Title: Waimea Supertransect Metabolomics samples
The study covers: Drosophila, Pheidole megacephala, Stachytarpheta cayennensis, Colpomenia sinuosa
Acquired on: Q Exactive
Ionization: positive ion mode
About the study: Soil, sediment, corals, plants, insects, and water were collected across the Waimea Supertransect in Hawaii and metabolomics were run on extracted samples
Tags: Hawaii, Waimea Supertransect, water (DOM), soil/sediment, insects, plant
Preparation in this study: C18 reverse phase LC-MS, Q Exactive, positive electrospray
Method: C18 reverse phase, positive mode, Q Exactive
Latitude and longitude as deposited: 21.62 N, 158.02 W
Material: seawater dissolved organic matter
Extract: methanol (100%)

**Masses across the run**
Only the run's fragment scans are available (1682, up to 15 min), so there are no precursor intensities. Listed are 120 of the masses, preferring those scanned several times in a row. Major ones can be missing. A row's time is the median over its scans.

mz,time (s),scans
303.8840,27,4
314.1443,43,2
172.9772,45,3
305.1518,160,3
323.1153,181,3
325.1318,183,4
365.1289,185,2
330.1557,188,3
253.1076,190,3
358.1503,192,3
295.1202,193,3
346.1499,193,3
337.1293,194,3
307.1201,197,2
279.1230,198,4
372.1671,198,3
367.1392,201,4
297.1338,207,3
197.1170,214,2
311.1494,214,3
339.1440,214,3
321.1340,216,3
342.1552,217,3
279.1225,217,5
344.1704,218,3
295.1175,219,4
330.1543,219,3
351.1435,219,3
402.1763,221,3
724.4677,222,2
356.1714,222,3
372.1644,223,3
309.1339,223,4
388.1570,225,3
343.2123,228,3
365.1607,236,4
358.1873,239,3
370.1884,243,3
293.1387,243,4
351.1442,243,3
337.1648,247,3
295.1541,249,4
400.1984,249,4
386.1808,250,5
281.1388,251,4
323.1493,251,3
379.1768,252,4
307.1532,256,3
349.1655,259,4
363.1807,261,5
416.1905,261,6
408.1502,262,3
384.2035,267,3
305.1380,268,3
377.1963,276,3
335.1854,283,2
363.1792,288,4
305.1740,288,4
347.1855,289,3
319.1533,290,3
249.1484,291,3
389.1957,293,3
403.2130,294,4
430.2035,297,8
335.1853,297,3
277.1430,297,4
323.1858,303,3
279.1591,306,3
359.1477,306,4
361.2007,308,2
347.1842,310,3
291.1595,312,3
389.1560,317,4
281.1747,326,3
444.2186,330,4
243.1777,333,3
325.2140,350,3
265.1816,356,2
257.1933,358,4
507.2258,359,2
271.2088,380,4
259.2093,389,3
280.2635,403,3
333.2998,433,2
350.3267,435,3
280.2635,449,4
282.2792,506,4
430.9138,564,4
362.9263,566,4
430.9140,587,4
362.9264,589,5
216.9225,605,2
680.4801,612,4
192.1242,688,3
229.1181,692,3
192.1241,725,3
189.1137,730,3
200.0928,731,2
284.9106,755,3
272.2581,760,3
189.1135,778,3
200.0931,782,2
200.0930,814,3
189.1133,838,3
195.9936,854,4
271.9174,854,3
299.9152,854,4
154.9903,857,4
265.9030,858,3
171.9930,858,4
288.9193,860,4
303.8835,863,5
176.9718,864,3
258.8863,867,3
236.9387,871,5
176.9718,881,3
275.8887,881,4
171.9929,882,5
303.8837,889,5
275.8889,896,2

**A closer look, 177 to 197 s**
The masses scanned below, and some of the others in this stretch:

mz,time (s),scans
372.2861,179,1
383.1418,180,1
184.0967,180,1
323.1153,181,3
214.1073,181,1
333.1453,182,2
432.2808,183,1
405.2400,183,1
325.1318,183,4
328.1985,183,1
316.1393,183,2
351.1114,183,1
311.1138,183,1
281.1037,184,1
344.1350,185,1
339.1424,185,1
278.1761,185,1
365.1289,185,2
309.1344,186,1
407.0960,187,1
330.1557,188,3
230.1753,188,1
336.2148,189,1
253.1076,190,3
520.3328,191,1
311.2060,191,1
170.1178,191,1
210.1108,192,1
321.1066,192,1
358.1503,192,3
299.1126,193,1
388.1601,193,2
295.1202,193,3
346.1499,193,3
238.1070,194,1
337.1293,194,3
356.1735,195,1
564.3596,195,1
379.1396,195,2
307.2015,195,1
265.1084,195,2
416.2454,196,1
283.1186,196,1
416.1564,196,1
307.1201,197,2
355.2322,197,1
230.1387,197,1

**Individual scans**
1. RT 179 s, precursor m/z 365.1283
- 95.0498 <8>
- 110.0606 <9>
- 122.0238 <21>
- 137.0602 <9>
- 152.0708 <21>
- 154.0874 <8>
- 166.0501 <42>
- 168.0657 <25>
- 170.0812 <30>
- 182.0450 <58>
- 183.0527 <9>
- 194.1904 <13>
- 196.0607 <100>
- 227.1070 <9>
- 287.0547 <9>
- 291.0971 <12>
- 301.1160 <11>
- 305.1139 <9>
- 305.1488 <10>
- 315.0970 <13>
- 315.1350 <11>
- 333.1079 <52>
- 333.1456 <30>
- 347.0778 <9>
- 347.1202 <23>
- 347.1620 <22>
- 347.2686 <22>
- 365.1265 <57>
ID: Tentative composition C18H22ClN2O4+. This scan alone may not settle the call.
Ranked candidates for C18H21ClN2O4 [M+H]+:
- 0.24 COCC1CCCN1C(=O)c1onc(-c2ccc(Cl)cc2)c1C(C)O
- 0.18 COCC1CCCN1C(=O)c1c(-c2ccc(Cl)cc2)noc1C(C)O
- 0.58 something else
Peak formulas, by exact mass:
- 95.0498 = C6H7O+
- 110.0606 = C6H8NO+
- 122.0238 = C6H4NO2+
- 137.0602 = C8H9O2+
- 152.0708 = C8H10NO2+
- 154.0874 = C8H12NO2+
- 166.0501 = C8H8NO3+
- 168.0657 = C8H10NO3+
- 170.0812 = C8H12NO3+
- 182.0450 = C8H8NO4+
- 183.0527 = C5H12ClN2O3+
- 196.0607 = C9H10NO4+
- 227.1070 = C15H15O2+
- 305.1488 = C16H21N2O4+
- 315.1350 = C17H19N2O4+
- 365.1265 = C18H22ClN2O4+ precursor

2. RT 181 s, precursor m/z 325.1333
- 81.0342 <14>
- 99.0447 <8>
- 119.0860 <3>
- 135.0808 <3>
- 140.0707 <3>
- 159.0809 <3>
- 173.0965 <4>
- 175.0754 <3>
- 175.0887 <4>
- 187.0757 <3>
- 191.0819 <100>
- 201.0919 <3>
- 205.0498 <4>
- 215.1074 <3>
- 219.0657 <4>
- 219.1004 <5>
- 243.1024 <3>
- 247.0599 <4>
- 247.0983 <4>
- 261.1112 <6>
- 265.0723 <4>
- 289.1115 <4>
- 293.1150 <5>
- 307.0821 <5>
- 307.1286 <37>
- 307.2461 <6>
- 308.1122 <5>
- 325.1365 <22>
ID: Reads as calcium adduct ion (CaC10H26N4O3Cl+).

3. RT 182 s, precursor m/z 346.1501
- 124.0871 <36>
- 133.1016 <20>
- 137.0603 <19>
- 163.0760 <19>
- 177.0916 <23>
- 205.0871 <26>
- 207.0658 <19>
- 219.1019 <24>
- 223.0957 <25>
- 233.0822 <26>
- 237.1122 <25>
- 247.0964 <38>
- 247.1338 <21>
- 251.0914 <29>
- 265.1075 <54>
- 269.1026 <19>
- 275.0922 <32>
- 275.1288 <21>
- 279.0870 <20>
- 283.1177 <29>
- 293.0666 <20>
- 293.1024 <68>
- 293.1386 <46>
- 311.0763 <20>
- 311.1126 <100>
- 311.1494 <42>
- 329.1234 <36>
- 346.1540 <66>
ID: Losses from the precursor: NH3 to 329.1234, H2O + NH3 to 311.1126. Formula candidates: C15H24NO8+ 0.77. Assuming C15H24NO8+: peaks explained: 329.1234 C15H21O8+, 311.1126 C15H19O7+, 293.1024 C15H17O6+, 283.1177 C14H19O6+, 279.0870 C14H15O6+, 275.0922 C15H15O5+, 269.1026 C13H17O6+, 265.1075 C14H17O5+, 251.0914 C13H15O5+, 247.0964 C14H15O4+, 237.1122 C13H17O4+, 233.0822 C13H13O4+, 223.0957 C12H15O4+, 219.1019 C13H15O3+, 205.0871 C12H13O3+, 177.0916 C11H13O2+, 163.0760 C10H11O2+, 137.0603 C8H9O2+, 133.1016 C10H13+.

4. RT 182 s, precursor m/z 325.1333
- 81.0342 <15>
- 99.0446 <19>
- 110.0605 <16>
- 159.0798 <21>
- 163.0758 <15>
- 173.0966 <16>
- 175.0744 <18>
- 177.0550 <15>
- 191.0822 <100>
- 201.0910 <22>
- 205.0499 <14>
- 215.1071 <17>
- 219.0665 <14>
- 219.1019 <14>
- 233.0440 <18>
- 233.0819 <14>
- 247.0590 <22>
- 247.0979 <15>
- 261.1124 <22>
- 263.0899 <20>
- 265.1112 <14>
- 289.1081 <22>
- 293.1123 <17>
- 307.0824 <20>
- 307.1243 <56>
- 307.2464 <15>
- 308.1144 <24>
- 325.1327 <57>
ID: Reads as calcium adduct ion (CaC10H27N3O4S+).

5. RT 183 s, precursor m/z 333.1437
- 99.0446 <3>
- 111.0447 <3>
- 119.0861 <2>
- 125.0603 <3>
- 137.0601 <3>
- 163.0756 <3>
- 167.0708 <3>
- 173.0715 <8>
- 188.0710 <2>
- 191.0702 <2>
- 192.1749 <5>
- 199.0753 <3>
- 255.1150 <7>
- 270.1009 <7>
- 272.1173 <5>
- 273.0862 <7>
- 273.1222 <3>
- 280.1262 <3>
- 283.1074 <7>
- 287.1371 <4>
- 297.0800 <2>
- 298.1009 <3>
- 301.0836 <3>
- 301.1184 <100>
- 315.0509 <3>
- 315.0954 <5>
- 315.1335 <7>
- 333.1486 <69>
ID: Losses from the precursor: CH4O to 301.1184. Formula candidates: C17H21N2O5+ 0.83; C13H27NaO6P+ 0.15. If right, neutral C17H20N2O5, [M+H]+. Assuming C17H21N2O5+: fragment formulas: 315.1335 C17H19N2O4+, 301.1184 C16H17N2O4+, 283.1074 C16H15N2O3+, 273.0862 C14H13N2O4+, 255.1150 C15H15N2O2+, 173.0715 C10H9N2O+.

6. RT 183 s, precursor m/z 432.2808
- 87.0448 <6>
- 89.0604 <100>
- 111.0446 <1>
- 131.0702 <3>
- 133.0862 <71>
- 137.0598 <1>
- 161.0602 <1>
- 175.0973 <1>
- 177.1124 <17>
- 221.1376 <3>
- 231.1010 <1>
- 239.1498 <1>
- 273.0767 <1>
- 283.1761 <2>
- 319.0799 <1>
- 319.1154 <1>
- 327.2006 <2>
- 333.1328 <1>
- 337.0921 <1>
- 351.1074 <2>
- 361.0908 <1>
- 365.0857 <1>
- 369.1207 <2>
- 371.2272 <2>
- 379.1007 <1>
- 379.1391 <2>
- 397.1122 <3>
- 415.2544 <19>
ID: Likely Nonaethylene glycol, OCCOCCOCCOCCOCCOCCOCCOCCOCCO (C18H38O10, [M+NH4]+).
Ranked candidates for C18H38O10 [M+NH4]+:
- 0.88 Nonaethylene glycol, OCCOCCOCCOCCOCCOCCOCCOCCOCCO
- 0.12 something else
Peak formulas, by exact mass:
- 87.0448 = C4H7O2+
- 89.0604 = C4H9O2+ (*CCOCCO)
- 133.0862 = C6H13O3+ (*CCOCCOCCO)
- 177.1124 = C8H17O4+ (*CCOCCOCCOCCO)
- 415.2544 = C18H39O10+

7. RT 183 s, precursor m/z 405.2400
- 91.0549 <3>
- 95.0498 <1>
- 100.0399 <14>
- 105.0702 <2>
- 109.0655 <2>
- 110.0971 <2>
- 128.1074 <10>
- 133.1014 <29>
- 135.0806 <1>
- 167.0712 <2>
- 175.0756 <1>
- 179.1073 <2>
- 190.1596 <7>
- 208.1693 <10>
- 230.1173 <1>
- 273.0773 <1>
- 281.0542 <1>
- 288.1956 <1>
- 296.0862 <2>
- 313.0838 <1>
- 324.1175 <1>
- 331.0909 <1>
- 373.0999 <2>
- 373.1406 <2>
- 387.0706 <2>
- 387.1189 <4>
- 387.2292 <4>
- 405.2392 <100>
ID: Tentative composition C22H33N2O5+.
Peak formulas, by exact mass:
- 91.0549 = C7H7+
- 95.0498 = C6H7O+
- 100.0399 = C4H6NO2+
- 105.0702 = C8H9+
- 109.0655 = C7H9O+
- 110.0971 = C7H12N+
- 128.1074 = C7H14NO+
- 133.1014 = C10H13+
- 135.0806 = C9H11O+
- 167.0712 = C9H11O3+
- 175.0756 = C11H11O2+
- 179.1073 = C11H15O2+
- 190.1596 = C13H20N+
- 208.1693 = C13H22NO+
- 230.1173 = C14H16NO2+
- 288.1956 = C18H26NO2+
- 387.2292 = C22H31N2O4+
- 405.2392 = C22H33N2O5+ precursor

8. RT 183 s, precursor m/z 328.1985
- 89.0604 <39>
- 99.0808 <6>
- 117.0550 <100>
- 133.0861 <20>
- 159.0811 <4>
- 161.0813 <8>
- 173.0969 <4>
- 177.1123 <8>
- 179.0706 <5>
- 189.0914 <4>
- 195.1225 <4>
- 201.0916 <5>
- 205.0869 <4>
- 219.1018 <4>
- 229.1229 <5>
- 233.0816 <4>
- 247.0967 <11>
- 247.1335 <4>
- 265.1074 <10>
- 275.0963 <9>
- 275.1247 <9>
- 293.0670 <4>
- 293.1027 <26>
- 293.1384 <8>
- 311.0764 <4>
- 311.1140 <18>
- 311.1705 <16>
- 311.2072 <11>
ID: [M+NH4]+ of C13H26O8; a weak lead is COC(=O)COCCOCCOCCOCCOCCO or something close to it. This scan alone may not settle the call.
Ranked candidates for C13H26O8 [M+NH4]+:
- 0.19 COC(=O)COCCOCCOCCOCCOCCO
- 0.81 something else
Peak formulas, by exact mass:
- 89.0604 = C4H9O2+
- 99.0808 = C6H11O+
- 117.0550 = C5H9O3+
- 133.0861 = C6H13O3+
- 161.0813 = C7H13O4+
- 173.0969 = C12H13O+
- 177.1123 = C8H17O4+
- 179.0706 = C10H11O3+
- 311.1705 = C13H27O8+

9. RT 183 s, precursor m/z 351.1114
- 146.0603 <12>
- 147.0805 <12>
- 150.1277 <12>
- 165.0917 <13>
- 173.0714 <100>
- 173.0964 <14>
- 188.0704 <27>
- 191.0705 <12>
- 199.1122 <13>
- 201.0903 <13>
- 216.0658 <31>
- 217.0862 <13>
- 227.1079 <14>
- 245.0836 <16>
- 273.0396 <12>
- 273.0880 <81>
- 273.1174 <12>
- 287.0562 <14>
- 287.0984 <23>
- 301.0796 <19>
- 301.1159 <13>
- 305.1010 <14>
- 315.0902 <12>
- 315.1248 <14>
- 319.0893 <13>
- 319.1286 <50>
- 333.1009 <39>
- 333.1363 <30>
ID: Reads as calcium adduct ion (CaC14H21N3O5+).

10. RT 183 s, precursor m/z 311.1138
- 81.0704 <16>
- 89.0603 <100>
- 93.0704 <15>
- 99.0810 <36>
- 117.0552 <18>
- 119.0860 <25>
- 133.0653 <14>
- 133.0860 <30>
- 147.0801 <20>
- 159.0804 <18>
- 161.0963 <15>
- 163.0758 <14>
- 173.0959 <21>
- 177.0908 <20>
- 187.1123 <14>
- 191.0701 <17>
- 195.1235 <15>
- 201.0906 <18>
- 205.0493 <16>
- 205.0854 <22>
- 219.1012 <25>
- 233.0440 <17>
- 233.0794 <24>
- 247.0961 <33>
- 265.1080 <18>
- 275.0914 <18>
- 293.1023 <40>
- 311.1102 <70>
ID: Losses from the precursor: CH2O2 to 265.1080. Formula candidates: C15H19O7+ 0.58. If right, neutral C15H18O7, [M+H]+. Assuming C15H19O7+: fragment formulas: 293.1023 C15H17O6+, 275.0914 C15H15O5+, 265.1080 C14H17O5+, 247.0961 C14H15O4+, 233.0440 C12H9O5+, 219.1012 C13H15O3+, 205.0854 C12H13O3+, 205.0493 C11H9O4+, 201.0906 C13H13O2+, 191.0701 C11H11O3+, 187.1123 C13H15O+, 177.0908 C11H13O2+, 173.0959 C12H13O+, 163.0758 C10H11O2+, 161.0963 C11H13O+, 159.0804 C11H11O+, 147.0801 C10H11O+, 133.0860 C6H13O3+, 133.0653 C9H9O+, 119.0860 C9H11+, 117.0552 C5H9O3+, 99.0810 C6H11O+, 93.0704 C7H9+, 89.0603 C4H9O2+, 81.0704 C6H9+.

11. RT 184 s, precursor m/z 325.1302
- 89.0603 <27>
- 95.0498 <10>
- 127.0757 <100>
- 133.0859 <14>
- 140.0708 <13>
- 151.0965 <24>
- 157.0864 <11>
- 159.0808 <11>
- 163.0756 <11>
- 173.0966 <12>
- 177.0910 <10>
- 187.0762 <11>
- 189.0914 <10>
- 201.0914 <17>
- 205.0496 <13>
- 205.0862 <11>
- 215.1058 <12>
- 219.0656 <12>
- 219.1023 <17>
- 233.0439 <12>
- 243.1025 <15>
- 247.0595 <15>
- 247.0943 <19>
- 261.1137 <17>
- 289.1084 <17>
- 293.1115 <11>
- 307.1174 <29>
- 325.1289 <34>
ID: Reads as calcium adduct ion (CaC13H26O5Na+).

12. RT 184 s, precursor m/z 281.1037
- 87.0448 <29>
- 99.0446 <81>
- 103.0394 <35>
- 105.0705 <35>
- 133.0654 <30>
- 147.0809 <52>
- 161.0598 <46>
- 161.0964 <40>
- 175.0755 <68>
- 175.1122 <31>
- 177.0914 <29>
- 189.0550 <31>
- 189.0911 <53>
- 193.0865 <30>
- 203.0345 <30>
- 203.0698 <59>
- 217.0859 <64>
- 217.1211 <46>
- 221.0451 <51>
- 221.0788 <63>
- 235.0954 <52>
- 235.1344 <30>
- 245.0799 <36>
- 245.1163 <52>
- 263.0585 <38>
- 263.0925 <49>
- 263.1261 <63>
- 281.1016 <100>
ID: The ion is C14H17O6+.
Peak formulas, by exact mass:
- 87.0448 = C4H7O2+
- 99.0446 = C5H7O2+
- 103.0394 = C4H7O3+
- 105.0705 = C8H9+
- 133.0654 = C9H9O+
- 147.0809 = C10H11O+
- 161.0598 = C10H9O2+
- 161.0964 = C11H13O+
- 175.0755 = C11H11O2+
- 175.1122 = C12H15O+
- 177.0914 = C11H13O2+
- 189.0550 = C11H9O3+
- 189.0911 = C12H13O2+
- 193.0865 = C11H13O3+
- 203.0345 = C11H7O4+
- 203.0698 = C12H11O3+
- 217.0859 = C13H13O3+
- 221.0451 = C11H9O5+
- 235.0954 = C13H15O4+
- 245.0799 = C14H13O4+
- 263.0925 = C14H15O5+
- 281.1016 = C14H17O6+ precursor

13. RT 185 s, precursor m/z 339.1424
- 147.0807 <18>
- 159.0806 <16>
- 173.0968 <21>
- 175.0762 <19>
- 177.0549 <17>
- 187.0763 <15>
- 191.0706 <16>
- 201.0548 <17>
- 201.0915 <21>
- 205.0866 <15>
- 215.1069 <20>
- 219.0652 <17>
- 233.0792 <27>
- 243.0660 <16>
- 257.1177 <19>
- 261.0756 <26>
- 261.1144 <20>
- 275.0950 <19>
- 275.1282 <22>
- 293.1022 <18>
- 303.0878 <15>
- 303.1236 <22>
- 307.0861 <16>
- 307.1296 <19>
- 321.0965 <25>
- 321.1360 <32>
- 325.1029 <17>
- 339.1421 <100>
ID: Tentative composition C17H23O7+.
Peak formulas, by exact mass:
- 147.0807 = C10H11O+
- 159.0806 = C11H11O+
- 173.0968 = C12H13O+
- 175.0762 = C11H11O2+
- 177.0549 = C10H9O3+
- 187.0763 = C12H11O2+
- 191.0706 = C11H11O3+
- 201.0915 = C13H13O2+
- 205.0866 = C12H13O3+
- 215.1069 = C14H15O2+
- 219.0652 = C12H11O4+
- 243.0660 = C14H11O4+
- 257.1177 = C16H17O3+
- 261.0756 = C14H13O5+
- 261.1144 = C15H17O4+
- 275.1282 = C16H19O4+
- 293.1022 = C15H17O6+
- 303.1236 = C17H19O5+
- 321.1360 = C17H21O6+
- 339.1421 = C17H23O7+ precursor

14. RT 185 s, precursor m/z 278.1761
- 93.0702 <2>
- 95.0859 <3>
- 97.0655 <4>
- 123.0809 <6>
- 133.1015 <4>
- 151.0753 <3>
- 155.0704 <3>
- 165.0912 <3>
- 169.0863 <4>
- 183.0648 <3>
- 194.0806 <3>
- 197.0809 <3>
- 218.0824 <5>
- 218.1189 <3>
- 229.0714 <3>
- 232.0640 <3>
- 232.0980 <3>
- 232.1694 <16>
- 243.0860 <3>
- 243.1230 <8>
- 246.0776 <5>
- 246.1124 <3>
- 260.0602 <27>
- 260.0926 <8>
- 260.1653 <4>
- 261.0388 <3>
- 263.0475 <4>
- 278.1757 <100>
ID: The ion is C16H24NO3+. This scan alone may not settle the call.

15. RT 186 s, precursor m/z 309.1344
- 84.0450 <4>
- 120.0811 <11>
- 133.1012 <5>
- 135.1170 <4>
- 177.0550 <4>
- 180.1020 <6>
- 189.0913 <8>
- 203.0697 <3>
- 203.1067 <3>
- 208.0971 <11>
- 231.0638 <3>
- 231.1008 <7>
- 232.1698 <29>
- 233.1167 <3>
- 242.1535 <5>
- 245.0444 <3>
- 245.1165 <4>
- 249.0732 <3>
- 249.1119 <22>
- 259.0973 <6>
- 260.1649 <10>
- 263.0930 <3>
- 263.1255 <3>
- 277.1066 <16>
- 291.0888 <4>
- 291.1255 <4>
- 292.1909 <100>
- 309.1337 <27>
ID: By mass alone: 133.1012 C10H13+, 120.0811 C8H10N+.

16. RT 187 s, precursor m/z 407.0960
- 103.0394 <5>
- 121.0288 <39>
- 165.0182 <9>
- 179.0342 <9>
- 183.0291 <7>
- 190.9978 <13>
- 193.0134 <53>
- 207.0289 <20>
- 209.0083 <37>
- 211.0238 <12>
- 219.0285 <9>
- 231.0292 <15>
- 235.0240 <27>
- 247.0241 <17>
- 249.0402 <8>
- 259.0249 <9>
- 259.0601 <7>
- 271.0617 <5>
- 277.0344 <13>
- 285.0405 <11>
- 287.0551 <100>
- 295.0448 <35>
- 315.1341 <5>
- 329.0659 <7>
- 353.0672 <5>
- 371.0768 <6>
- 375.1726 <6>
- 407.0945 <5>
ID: Likely metal adduct ion.

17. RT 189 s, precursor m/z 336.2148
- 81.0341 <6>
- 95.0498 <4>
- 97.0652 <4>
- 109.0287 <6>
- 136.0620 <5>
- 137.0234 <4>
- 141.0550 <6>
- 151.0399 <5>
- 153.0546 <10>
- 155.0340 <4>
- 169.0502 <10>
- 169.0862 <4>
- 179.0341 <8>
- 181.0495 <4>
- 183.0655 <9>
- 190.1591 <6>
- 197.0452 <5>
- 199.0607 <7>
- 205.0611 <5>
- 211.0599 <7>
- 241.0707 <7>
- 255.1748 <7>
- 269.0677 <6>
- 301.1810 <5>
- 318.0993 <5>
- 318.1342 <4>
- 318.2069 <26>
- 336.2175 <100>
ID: Losses from the precursor: C6H10O4 to 190.1591. Formula candidates: C19H30NO4+ 0.69; C17H31NNaO4+ 0.13. If right, neutral C19H29NO4, [M+H]+. Assuming C19H30NO4+: fragments: 318.2069 C19H28NO3+, 301.1810 C19H25O3+, 255.1748 C18H23O+, 190.1591 C13H20N+, 183.0655 C9H11O4+, 181.0495 C9H9O4+, 179.0341 C9H7O4+, 169.0862 C9H13O3+, 169.0502 C8H9O4+, 155.0340 C7H7O4+, 153.0546 C8H9O3+, 151.0399 C8H7O3+, 141.0550 C7H9O3+, 137.0234 C7H5O3+, 109.0287 C6H5O2+, 97.0652 C6H9O+, 95.0498 C6H7O+, 81.0341 C5H5O+.

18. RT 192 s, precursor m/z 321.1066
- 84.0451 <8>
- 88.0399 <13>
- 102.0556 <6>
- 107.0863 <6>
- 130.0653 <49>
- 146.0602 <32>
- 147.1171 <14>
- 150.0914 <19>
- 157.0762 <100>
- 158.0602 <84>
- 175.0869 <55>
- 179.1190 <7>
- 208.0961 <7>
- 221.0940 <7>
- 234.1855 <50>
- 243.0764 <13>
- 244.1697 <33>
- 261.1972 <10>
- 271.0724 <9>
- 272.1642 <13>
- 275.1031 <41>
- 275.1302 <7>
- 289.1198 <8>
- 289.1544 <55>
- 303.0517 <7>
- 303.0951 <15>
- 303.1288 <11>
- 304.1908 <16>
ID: Losses from the precursor: CH2O2 to 275.1031. By mass alone: 157.0762 C10H9N2+, 130.0653 C9H8N+, 107.0863 C8H11+, 102.0556 C4H8NO2+, 88.0399 C3H6NO2+, 84.0451 C4H6NO+. Often a marker: 130.0653 (indole methylene); isomers are possible.

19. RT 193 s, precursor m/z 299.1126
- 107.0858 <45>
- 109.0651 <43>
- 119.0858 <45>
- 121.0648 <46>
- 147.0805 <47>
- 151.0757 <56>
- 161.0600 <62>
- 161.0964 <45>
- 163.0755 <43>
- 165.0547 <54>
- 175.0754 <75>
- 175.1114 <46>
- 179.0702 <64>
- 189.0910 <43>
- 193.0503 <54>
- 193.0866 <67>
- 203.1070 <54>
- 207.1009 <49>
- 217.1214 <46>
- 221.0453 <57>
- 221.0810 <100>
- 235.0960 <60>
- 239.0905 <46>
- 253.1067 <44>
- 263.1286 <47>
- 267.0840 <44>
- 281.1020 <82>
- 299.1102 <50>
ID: Likely formula C14H18O7 ([M+H]+, ion C14H19O7+).
Peak formulas, by exact mass:
- 107.0858 = C8H11+
- 109.0651 = C7H9O+
- 119.0858 = C9H11+
- 121.0648 = C8H9O+
- 147.0805 = C10H11O+
- 151.0757 = C9H11O2+
- 161.0600 = C10H9O2+
- 161.0964 = C11H13O+
- 163.0755 = C10H11O2+
- 165.0547 = C9H9O3+
- 175.0754 = C11H11O2+
- 175.1114 = C12H15O+
- 179.0702 = C10H11O3+
- 189.0910 = C12H13O2+
- 193.0503 = C10H9O4+
- 193.0866 = C11H13O3+
- 203.1070 = C13H15O2+
- 207.1009 = C12H15O3+
- 221.0453 = C11H9O5+
- 221.0810 = C12H13O4+
- 235.0960 = C13H15O4+
- 239.0905 = C12H15O5+
- 253.1067 = C13H17O5+
- 281.1020 = C14H17O6+
- 299.1102 = C14H19O7+ precursor

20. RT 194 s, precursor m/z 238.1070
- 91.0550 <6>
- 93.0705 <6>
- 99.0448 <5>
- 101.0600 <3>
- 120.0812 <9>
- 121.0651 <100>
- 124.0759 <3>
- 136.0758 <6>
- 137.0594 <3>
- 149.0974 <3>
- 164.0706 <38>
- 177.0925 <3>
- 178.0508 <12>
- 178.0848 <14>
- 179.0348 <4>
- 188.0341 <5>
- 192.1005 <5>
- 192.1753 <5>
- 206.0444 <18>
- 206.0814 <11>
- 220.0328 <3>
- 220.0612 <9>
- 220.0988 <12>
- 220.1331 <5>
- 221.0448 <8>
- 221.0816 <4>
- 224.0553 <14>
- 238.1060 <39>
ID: Likely formula C12H15NO4 ([M+H]+, ion C12H16NO4+).
Ranked candidates for C12H15NO4 [M+H]+:
- 0.12 CC(C(=O)O)C(=O)NCCc1ccc(O)cc1
- 0.03 4-[2-(4-hydroxyphenyl)ethylamino]-4-oxobutanoic acid, O=C(O)CCC(=O)NCCc1ccc(O)cc1
- 0.85 something else
Peak formulas, by exact mass:
- 91.0550 = C7H7+
- 93.0705 = C7H9+
- 99.0448 = C5H7O2+
- 120.0812 = C8H10N+
- 121.0651 = C8H9O+
- 136.0758 = C8H10NO+
- 164.0706 = C9H10NO2+
- 178.0508 = C9H8NO3+
- 206.0814 = C11H12NO3+
- 220.0988 = C12H14NO3+
- 238.1060 = C12H16NO4+ precursor

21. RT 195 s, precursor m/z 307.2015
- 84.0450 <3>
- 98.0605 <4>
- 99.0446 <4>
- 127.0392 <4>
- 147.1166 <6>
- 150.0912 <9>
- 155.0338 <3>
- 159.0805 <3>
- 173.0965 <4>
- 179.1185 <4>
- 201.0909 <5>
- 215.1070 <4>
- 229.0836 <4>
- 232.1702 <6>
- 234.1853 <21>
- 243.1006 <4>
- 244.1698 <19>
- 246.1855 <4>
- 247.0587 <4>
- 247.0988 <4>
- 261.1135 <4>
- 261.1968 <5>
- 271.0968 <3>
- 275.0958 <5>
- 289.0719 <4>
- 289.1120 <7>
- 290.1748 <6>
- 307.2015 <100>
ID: Ion C17H27N2O3+; neutral C17H26N2O3, RDBE 6; structure open.
Peak formulas, by exact mass:
- 84.0450 = C4H6NO+
- 98.0605 = C5H8NO+
- 99.0446 = C5H7O2+
- 127.0392 = C6H7O3+
- 147.1166 = C11H15+
- 150.0912 = C9H12NO+
- 159.0805 = C11H11O+
- 173.0965 = C12H13O+
- 179.1185 = C10H15N2O+
- 215.1070 = C14H15O2+
- 232.1702 = C15H22NO+
- 234.1853 = C15H24NO+
- 244.1698 = C16H22NO+
- 246.1855 = C16H24NO+
- 261.1968 = C16H25N2O+
- 290.1748 = C17H24NO3+
- 307.2015 = C17H27N2O3+ precursor

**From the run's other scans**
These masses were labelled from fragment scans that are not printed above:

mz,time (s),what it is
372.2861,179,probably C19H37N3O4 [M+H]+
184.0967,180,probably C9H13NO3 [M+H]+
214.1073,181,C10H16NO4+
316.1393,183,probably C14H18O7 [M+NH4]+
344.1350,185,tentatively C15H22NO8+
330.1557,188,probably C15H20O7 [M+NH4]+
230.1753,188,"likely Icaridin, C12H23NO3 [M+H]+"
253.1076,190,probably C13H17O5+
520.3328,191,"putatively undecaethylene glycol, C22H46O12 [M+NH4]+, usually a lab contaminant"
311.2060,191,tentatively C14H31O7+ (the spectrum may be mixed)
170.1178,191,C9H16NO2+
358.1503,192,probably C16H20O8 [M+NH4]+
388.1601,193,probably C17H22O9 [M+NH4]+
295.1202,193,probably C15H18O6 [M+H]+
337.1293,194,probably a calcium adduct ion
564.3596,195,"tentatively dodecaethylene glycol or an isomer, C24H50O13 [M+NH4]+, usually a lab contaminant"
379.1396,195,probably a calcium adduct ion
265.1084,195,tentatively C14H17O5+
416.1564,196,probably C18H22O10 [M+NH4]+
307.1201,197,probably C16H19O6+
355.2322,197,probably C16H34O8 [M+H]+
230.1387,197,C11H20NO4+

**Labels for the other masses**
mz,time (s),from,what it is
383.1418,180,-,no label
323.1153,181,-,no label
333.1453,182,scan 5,no label
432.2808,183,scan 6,"likely Nonaethylene glycol, C18H38O10 [M+NH4]+, usually a lab contaminant"
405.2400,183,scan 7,tentatively C22H33N2O5+
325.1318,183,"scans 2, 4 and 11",probably a calcium adduct ion
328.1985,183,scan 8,"tentatively COC(=O)COCCOCCOCCOCCOCCO or an isomer, C13H26O8 [M+NH4]+, usually a lab contaminant"
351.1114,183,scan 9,probably a calcium adduct ion
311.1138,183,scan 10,no label
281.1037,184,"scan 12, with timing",probably [M+H-H2O]+ of the molecule that gives 316.1393 (C14H18O7)
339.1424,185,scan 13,tentatively C17H23O7+
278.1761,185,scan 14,probably C16H24NO3+
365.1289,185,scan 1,tentatively C18H22ClN2O4+
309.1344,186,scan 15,no label
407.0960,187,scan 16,probably a metal adduct ion
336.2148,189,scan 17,no label
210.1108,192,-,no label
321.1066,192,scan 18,no label
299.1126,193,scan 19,probably C14H18O7 [M+H]+
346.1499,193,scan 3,no label
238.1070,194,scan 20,probably C12H15NO4 [M+H]+
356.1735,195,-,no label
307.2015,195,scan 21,C17H27N2O3+
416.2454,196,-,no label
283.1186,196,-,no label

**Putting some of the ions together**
- At 183 s, 2 masses probably come from one molecule, C14H18O7: 316.1393 [M+NH4]+ and 281.1037 [M+H-H2O]+.